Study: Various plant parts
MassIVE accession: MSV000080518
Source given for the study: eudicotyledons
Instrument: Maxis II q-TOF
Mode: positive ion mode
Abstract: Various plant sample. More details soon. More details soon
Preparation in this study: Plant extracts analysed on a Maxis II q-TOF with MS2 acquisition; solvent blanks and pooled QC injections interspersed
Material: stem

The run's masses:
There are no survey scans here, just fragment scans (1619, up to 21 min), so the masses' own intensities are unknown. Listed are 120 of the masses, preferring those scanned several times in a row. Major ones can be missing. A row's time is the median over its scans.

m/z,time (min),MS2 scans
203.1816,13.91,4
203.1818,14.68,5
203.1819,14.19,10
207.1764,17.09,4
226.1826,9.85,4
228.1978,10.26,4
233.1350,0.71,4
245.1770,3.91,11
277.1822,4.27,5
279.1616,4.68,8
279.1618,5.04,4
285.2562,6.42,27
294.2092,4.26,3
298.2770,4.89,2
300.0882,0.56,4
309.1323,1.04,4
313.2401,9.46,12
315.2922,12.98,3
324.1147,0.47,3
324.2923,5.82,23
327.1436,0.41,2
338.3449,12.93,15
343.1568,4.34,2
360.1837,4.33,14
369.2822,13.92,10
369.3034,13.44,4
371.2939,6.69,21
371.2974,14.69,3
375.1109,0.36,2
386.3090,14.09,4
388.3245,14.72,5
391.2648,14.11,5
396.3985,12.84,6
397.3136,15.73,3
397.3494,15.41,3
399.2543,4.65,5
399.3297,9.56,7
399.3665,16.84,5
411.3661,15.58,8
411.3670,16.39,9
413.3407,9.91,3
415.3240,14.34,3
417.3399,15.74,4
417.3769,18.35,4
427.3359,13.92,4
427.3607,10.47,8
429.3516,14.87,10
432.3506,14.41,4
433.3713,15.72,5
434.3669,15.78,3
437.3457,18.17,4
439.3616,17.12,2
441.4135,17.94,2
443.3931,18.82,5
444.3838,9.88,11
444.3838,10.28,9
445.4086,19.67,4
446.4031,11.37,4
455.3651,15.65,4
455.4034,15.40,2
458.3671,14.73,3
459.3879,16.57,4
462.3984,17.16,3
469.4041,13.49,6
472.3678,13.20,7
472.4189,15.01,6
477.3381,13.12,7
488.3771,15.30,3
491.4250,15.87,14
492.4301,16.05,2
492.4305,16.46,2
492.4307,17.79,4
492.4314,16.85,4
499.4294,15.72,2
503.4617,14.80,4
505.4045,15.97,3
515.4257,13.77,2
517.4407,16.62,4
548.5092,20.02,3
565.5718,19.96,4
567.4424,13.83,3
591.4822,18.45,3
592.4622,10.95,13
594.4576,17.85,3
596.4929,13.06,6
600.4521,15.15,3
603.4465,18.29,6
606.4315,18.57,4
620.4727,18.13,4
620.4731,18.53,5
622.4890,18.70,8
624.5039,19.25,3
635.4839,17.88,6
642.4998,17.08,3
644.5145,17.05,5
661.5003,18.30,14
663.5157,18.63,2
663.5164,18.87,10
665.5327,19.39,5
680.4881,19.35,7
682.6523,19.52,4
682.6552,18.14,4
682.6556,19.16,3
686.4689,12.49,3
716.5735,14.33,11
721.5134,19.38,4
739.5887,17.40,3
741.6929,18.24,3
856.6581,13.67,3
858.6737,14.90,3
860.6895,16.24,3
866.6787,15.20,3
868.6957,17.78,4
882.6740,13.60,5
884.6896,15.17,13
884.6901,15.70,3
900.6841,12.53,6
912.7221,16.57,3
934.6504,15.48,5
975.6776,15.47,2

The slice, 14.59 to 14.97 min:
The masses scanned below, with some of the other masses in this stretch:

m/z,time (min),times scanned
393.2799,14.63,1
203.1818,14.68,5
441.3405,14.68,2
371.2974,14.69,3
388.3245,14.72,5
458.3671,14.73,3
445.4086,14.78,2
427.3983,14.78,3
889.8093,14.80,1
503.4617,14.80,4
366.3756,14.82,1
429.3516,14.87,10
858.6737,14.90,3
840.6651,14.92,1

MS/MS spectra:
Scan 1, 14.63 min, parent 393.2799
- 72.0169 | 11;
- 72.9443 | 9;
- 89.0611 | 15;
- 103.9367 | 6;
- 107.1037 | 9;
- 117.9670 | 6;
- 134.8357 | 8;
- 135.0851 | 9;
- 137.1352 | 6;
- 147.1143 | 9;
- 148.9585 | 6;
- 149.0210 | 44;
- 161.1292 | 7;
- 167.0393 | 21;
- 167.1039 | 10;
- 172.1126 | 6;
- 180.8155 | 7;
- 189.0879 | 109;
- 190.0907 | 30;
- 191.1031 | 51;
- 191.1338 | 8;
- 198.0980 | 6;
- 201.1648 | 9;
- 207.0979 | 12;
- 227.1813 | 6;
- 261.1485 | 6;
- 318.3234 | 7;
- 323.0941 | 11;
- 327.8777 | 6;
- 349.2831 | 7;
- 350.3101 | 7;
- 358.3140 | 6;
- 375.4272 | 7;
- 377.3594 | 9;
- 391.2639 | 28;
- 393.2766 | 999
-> Ion C25H38NaO2+, likely [M+Na]+ of C25H38O2; structure open. Class: Prenol lipids. This ion alone may not settle the call.
Annotated peaks:
  167.1039 C8H16NaO2+
  189.0879 C10H14NaO2+
  191.1031 C10H16NaO2+
  201.1648 C15H21+
  227.1813 C17H23+
  393.2766 C25H38NaO2+ precursor

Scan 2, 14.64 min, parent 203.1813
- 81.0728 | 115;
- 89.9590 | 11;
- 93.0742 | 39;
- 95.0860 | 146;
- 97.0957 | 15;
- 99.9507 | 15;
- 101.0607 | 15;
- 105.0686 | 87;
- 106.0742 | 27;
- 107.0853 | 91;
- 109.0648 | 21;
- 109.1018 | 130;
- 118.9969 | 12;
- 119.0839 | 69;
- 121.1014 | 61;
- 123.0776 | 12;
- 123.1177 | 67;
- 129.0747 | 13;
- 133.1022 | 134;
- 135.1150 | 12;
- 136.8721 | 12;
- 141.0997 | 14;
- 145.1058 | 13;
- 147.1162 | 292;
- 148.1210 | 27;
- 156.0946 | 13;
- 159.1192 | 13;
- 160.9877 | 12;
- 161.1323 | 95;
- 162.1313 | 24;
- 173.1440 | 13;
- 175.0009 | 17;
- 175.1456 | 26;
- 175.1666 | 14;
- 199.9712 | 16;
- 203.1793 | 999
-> Ion formula C15H23+; adduct and structure open.
Annotated peaks:
  95.0860 C7H11+
  105.0686 C8H9+ (C7H14 lost)
  107.0853 C8H11+ (C7H12 lost)
  109.1018 C8H13+ (C7H10 lost)
  119.0839 C9H11+ (C6H12 lost)
  123.1177 C9H15+ (C6H8 lost)
  133.1022 C10H13+ (C5H10 lost)
  135.1150 C10H15+ (C5H8 lost)
  147.1162 C11H15+ (C4H8 lost)
  161.1323 C12H17+ (C3H6 lost)
  203.1793 C15H23+ precursor

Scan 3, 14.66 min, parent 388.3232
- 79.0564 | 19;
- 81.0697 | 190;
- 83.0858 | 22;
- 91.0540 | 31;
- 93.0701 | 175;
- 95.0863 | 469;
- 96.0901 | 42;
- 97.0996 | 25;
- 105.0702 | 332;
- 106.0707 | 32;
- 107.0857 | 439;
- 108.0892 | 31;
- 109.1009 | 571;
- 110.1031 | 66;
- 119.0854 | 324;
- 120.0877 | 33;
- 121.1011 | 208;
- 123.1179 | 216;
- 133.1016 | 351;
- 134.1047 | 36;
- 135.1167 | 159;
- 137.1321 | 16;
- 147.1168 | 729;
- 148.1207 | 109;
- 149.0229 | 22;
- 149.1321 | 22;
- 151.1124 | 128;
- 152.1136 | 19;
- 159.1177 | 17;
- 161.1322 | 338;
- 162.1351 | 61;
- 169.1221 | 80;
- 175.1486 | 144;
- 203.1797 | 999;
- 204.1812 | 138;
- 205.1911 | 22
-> Ion formula C25H42NO2+; adduct and structure open. Class: Prenol lipids.
Annotated peaks:
  81.0697 C6H9+
  93.0701 C7H9+
  95.0863 C7H11+
  105.0702 C8H9+
  107.0857 C8H11+
  109.1009 C8H13+
  119.0854 C9H11+
  123.1179 C9H15+
  133.1016 C10H13+
  135.1167 C10H15+
  147.1168 C11H15+
  151.1124 C10H15O+
  161.1322 C12H17+
  169.1221 C10H17O2+
  175.1486 C13H19+
  203.1797 C15H23+

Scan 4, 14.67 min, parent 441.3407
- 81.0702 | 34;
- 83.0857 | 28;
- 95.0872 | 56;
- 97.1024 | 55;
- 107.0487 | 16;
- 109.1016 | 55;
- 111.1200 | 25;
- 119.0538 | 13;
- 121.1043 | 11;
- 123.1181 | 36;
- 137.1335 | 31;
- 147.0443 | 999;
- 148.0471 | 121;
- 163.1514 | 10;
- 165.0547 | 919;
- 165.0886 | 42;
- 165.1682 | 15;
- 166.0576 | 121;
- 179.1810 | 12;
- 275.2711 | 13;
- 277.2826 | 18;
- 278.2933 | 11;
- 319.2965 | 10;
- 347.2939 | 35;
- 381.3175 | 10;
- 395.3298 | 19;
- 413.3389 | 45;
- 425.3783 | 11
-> By mass alone: 109.1016 C8H13+, 97.1024 C7H13+, 95.0872 C7H11+. No confident formula. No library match.

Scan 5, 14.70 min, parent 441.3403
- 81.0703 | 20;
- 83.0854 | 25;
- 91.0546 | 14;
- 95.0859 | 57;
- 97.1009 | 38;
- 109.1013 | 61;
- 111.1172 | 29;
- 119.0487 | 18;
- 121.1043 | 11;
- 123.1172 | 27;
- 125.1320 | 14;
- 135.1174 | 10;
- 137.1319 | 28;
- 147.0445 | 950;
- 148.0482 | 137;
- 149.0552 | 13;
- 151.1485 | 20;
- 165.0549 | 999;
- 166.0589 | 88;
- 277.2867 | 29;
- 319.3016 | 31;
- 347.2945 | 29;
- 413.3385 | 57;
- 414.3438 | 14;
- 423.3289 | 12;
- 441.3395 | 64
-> Formula candidates: C29H45O3+, score 0.53. Under C29H45O3+: peaks explained: 413.3385 C28H45O2+, 165.0549 C9H9O3+, 147.0445 C9H7O2+, 109.1013 C8H13+, 95.0859 C7H11+. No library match.

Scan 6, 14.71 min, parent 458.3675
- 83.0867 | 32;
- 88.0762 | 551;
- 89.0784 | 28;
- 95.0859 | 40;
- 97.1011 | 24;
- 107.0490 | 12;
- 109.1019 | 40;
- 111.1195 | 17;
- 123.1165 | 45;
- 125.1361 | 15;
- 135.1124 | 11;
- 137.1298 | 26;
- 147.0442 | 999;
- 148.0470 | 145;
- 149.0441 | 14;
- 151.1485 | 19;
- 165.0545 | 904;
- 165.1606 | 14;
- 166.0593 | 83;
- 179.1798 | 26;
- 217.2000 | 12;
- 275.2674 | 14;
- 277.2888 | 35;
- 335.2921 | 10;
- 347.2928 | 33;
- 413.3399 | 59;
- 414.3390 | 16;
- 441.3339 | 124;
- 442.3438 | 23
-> By mass alone: 88.0762 C4H10NO+. Formula candidates: C29H48NO3+, score 0.13. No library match.

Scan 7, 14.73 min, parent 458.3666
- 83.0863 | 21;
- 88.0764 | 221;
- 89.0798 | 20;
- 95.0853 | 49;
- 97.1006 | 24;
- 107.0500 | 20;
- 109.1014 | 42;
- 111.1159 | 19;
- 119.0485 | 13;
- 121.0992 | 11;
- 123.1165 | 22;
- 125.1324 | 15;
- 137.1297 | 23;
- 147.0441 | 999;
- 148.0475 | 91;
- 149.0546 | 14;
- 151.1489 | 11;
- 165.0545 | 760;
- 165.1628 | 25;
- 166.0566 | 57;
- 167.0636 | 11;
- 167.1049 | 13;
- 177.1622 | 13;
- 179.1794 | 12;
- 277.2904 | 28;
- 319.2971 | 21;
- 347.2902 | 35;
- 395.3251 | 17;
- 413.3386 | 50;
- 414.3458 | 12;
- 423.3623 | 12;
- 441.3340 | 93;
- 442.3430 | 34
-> By mass alone: 88.0764 C4H10NO+. Formula candidates: C29H48NO3+, score 0.19. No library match.

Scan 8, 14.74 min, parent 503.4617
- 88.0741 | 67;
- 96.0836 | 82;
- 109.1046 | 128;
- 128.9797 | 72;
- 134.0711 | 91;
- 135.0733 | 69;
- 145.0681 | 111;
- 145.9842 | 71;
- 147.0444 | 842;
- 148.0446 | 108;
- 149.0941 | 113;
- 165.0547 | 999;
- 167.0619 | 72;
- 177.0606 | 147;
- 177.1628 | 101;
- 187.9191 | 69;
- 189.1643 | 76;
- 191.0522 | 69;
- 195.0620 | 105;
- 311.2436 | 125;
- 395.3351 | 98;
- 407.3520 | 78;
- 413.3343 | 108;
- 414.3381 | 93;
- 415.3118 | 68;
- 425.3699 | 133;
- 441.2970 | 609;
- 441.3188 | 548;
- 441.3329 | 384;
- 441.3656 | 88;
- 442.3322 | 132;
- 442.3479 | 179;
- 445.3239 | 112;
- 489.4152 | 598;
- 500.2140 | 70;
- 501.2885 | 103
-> By mass alone: 88.0741 C4H10NO+. No confident formula. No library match.

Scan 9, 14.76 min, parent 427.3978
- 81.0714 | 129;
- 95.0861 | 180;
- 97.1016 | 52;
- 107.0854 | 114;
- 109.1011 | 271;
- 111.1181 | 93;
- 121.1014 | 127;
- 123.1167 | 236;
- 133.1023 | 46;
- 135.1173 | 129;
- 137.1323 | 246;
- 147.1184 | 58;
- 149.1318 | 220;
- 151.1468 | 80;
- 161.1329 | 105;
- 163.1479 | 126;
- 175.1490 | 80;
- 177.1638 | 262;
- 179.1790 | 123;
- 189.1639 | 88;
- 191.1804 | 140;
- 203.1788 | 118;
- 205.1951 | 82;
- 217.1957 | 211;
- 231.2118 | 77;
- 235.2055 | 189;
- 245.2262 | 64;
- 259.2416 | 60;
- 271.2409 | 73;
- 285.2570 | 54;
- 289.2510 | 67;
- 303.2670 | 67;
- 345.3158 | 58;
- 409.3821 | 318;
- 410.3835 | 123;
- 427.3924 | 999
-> Ion C30H51O+, likely [M+H]+ of C30H50O; structure open. Class: Prenol lipids.
Annotated peaks:
  81.0714 C6H9+
  95.0861 C7H11+
  97.1016 C7H13+
  107.0854 C8H11+
  109.1011 C8H13+
  111.1181 C8H15+
  123.1167 C9H15+
  133.1023 C10H13+
  135.1173 C10H15+
  137.1323 C10H17+
  147.1184 C11H15+
  151.1468 C11H19+
  161.1329 C12H17+
  163.1479 C12H19+
  175.1490 C13H19+
  177.1638 C13H21+
  179.1790 C13H23+
  189.1639 C14H21+
  191.1804 C14H23+
  203.1788 C15H23+
  205.1951 C15H25+
  217.1957 C16H25+
  231.2118 C17H27+
  235.2055 C16H27O+
  245.2262 C18H29+
  259.2416 C19H31+
  271.2409 C20H31+
  285.2570 C21H33+
  289.2510 C20H33O+
  303.2670 C21H35O+
  345.3158 C24H41O+ (C6H10 lost)
  409.3821 C30H49+ (H2O lost)
  427.3924 C30H51O+ precursor

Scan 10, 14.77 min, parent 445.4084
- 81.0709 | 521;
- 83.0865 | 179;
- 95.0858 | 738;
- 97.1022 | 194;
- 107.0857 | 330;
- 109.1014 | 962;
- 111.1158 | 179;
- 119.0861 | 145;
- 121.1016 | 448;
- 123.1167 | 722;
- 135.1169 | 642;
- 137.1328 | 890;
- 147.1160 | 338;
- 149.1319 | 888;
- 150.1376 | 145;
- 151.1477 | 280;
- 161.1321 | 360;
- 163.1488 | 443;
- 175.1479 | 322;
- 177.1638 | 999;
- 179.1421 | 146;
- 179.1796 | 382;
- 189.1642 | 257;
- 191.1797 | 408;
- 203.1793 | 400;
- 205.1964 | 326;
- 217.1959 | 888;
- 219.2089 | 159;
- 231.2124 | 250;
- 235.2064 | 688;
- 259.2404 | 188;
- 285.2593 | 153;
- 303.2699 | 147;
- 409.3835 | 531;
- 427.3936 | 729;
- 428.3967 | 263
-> Ion formula C30H53O2+; adduct and structure open. Class: Prenol lipids.
Annotated peaks:
  81.0709 C6H9+
  83.0865 C6H11+
  95.0858 C7H11+
  97.1022 C7H13+
  107.0857 C8H11+
  109.1014 C8H13+
  111.1158 C8H15+
  119.0861 C9H11+
  123.1167 C9H15+
  135.1169 C10H15+
  137.1328 C10H17+
  147.1160 C11H15+
  151.1477 C11H19+
  161.1321 C12H17+
  163.1488 C12H19+
  175.1479 C13H19+
  177.1638 C13H21+
  179.1421 C12H19O+
  179.1796 C13H23+
  189.1642 C14H21+
  191.1797 C14H23+
  203.1793 C15H23+
  205.1964 C15H25+
  217.1959 C16H25+
  219.2089 C16H27+
  231.2124 C17H27+
  235.2064 C16H27O+
  259.2404 C19H31+
  285.2593 C21H33+
  303.2699 C21H35O+
  409.3835 C30H49+ (2 H2O lost)
  427.3936 C30H51O+ (H2O lost)

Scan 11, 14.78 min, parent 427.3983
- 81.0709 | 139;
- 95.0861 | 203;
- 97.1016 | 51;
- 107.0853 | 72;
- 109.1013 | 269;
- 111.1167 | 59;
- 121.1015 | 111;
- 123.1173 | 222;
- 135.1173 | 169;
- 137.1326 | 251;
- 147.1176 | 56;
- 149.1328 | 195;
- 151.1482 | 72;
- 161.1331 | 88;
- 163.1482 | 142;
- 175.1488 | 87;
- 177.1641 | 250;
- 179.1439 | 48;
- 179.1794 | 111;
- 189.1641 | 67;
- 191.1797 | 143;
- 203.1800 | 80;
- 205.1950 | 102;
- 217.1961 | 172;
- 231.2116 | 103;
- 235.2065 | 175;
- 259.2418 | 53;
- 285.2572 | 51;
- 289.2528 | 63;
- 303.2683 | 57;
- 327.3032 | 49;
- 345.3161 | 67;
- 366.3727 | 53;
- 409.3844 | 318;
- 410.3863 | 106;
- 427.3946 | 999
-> Ion C30H51O+, likely [M+H]+ of C30H50O; structure open. Class: Prenol lipids.
Annotated peaks:
  81.0709 C6H9+
  95.0861 C7H11+
  97.1016 C7H13+
  107.0853 C8H11+
  109.1013 C8H13+
  111.1167 C8H15+
  123.1173 C9H15+
  135.1173 C10H15+
  137.1326 C10H17+
  147.1176 C11H15+
  151.1482 C11H19+
  161.1331 C12H17+
  163.1482 C12H19+
  175.1488 C13H19+
  177.1641 C13H21+
  179.1439 C12H19O+
  179.1794 C13H23+
  189.1641 C14H21+
  191.1797 C14H23+
  203.1800 C15H23+
  205.1950 C15H25+
  217.1961 C16H25+
  231.2116 C17H27+
  235.2065 C16H27O+
  259.2418 C19H31+
  285.2572 C21H33+
  289.2528 C20H33O+
  303.2683 C21H35O+
  327.3032 C24H39+
  345.3161 C24H41O+ (C6H10 lost)
  409.3844 C30H49+ (H2O lost)
  427.3946 C30H51O+ precursor

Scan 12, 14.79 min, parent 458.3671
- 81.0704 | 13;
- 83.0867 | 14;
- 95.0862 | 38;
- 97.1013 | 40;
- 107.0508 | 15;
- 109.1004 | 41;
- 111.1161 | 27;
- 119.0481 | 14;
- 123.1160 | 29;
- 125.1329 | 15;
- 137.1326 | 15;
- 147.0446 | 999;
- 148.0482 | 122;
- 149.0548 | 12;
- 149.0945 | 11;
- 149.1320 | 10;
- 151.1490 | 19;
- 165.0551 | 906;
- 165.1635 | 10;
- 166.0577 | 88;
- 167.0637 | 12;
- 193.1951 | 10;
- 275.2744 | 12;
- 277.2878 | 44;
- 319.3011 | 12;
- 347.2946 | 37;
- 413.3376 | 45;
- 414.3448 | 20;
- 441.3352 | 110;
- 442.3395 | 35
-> Formula candidates: C29H48NO3+, score 0.16. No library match.

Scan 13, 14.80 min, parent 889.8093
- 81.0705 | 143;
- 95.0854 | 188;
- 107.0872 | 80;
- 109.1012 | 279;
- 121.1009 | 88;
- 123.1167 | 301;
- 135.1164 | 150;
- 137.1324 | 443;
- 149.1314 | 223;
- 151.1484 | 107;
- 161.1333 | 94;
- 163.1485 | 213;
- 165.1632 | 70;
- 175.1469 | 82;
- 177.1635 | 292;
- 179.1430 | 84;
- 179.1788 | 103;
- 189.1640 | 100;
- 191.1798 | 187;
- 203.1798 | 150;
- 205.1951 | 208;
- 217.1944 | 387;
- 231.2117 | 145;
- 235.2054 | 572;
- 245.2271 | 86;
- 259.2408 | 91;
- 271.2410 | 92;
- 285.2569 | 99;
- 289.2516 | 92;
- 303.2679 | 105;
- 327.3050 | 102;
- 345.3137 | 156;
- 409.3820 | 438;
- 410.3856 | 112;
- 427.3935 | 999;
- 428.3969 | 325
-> By mass alone: 163.1485 C12H19+, 151.1484 C11H19+, 81.0705 C6H9+. No confident formula. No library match.

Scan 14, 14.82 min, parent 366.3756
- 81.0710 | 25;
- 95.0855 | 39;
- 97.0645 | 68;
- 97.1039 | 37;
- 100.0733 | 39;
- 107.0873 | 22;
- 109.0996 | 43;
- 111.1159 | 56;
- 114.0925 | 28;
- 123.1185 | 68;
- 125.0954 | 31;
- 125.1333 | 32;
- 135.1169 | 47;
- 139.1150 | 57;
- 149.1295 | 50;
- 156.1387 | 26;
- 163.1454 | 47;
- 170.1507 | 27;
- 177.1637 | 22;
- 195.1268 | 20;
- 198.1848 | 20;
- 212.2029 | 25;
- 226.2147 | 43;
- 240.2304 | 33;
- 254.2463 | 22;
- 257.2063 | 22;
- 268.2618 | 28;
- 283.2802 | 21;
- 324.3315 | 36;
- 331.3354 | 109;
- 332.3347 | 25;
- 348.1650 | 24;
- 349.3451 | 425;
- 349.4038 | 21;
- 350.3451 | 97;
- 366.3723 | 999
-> A weak lead: FA 24:1 amide, C24H47NO, [M+H]+.
Annotated peaks:
  81.0710 C6H9+
  95.0855 C7H11+
  97.0645 C6H9O+
  109.0996 C8H13+
  111.1159 C8H15+
  114.0925 C6H12NO+
  125.0954 C8H13O+
  125.1333 C9H17+
  135.1169 C10H15+
  156.1387 C9H18NO+
  177.1637 C13H21+
  198.1848 C12H24NO+
  212.2029 C13H26NO+
  226.2147 C14H28NO+
  240.2304 C15H30NO+
  254.2463 C16H32NO+
  268.2618 C17H34NO+ (C7H14 lost)
  331.3354 C24H43+ (H2O + NH3 lost)
  349.3451 C24H45O+ (NH3 lost)
  350.3451 C23H44NO+ (CH4 lost)
  366.3723 C24H48NO+ precursor

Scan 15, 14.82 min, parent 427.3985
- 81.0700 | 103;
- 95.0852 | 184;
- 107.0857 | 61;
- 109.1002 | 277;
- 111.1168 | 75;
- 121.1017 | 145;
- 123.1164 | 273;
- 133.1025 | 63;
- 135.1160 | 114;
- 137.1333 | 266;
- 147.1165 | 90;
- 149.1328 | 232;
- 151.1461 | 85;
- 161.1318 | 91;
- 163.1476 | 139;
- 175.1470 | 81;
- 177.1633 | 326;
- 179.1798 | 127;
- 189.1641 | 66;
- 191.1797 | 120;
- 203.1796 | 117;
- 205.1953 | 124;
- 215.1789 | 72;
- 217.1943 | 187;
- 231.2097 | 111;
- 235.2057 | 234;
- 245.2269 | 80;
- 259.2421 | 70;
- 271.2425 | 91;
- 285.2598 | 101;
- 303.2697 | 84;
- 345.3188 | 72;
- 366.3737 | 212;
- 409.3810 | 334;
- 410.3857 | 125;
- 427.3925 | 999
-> Ion C30H51O+, likely [M+H]+ of C30H50O; structure open. Class: Prenol lipids.
Annotated peaks:
  81.0700 C6H9+
  95.0852 C7H11+
  107.0857 C8H11+
  109.1002 C8H13+
  111.1168 C8H15+
  123.1164 C9H15+
  133.1025 C10H13+
  135.1160 C10H15+
  137.1333 C10H17+
  147.1165 C11H15+
  151.1461 C11H19+
  161.1318 C12H17+
  163.1476 C12H19+
  175.1470 C13H19+
  177.1633 C13H21+
  179.1798 C13H23+
  189.1641 C14H21+
  191.1797 C14H23+
  203.1796 C15H23+
  205.1953 C15H25+
  215.1789 C16H23+
  217.1943 C16H25+
  231.2097 C17H27+
  235.2057 C16H27O+
  245.2269 C18H29+
  259.2421 C19H31+
  271.2425 C20H31+
  285.2598 C21H33+
  303.2697 C21H35O+
  409.3810 C30H49+ (H2O lost)
  427.3925 C30H51O+ precursor

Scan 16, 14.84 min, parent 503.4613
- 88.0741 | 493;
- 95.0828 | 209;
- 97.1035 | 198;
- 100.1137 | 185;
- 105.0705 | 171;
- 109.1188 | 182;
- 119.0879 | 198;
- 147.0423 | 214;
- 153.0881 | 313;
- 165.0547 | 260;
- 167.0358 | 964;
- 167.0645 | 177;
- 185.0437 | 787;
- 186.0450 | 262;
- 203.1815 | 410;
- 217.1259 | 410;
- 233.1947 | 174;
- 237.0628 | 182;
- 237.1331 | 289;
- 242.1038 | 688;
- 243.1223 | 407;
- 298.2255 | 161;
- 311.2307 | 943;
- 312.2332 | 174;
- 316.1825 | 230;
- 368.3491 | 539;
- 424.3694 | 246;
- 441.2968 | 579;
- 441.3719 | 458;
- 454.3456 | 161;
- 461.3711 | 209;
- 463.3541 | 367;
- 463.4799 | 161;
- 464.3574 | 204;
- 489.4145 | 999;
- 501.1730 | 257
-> By mass alone: 100.1137 C6H14N+, 88.0741 C4H10NO+. No confident formula. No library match.

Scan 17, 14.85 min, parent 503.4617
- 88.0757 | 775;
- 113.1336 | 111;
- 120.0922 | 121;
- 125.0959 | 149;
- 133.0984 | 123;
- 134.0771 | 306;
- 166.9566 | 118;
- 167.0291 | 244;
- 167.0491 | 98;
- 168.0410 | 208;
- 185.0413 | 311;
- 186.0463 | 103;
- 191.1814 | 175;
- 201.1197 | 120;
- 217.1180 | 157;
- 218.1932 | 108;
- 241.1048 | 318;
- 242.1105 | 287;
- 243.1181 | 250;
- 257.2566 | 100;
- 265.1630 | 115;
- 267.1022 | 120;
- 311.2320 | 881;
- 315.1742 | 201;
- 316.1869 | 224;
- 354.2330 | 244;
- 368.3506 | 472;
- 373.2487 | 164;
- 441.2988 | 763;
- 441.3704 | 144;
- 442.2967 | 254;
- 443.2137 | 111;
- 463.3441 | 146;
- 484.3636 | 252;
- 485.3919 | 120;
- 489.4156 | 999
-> By mass alone: 113.1336 C8H17+, 88.0757 C4H10NO+. No confident formula. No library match.

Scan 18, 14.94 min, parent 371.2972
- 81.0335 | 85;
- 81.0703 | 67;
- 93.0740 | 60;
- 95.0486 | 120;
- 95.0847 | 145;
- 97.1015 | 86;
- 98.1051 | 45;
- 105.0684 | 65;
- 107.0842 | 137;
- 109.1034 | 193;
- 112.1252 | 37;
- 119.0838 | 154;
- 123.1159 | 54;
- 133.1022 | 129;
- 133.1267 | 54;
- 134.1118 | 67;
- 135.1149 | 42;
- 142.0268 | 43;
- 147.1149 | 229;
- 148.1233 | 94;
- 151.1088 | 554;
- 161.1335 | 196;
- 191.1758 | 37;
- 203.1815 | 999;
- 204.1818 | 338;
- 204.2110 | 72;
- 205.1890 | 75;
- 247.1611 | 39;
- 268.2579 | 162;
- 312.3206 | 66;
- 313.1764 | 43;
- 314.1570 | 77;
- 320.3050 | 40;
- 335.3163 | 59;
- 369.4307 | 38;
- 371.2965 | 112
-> This mass peaks at the same time as that of scan 1, and the two masses fit one molecule, C25H38O2, as [M+Na]+ there and [M+H]+ here. The ion is then C25H39O2+.

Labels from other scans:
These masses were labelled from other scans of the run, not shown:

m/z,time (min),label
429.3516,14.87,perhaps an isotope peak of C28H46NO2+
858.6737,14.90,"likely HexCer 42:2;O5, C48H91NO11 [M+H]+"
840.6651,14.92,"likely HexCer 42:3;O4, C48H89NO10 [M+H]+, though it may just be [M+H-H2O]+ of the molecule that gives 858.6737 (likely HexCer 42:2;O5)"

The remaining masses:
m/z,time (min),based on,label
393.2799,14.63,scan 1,probably C25H38O2 [M+Na]+
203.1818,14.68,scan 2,C15H23+
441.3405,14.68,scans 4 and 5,not assigned
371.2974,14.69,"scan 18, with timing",probably [M+H]+ of the molecule that gives 393.2799 (C25H38O2)
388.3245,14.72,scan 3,C25H42NO2+
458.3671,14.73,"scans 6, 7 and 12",not assigned
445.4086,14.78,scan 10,C30H53O2+
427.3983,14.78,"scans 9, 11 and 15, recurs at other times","probably C30H50O [M+H]+ (perhaps background, or a peak's tail)"
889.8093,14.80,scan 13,not assigned
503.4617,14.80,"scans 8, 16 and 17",not assigned
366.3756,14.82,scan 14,"tentatively FA 24:1 amide, C24H47NO [M+H]+, usually a lab contaminant"

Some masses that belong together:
- At 14.63 min, 2 masses probably come from one molecule, C25H38O2: 393.2799 [M+Na]+ and 371.2974 [M+H]+.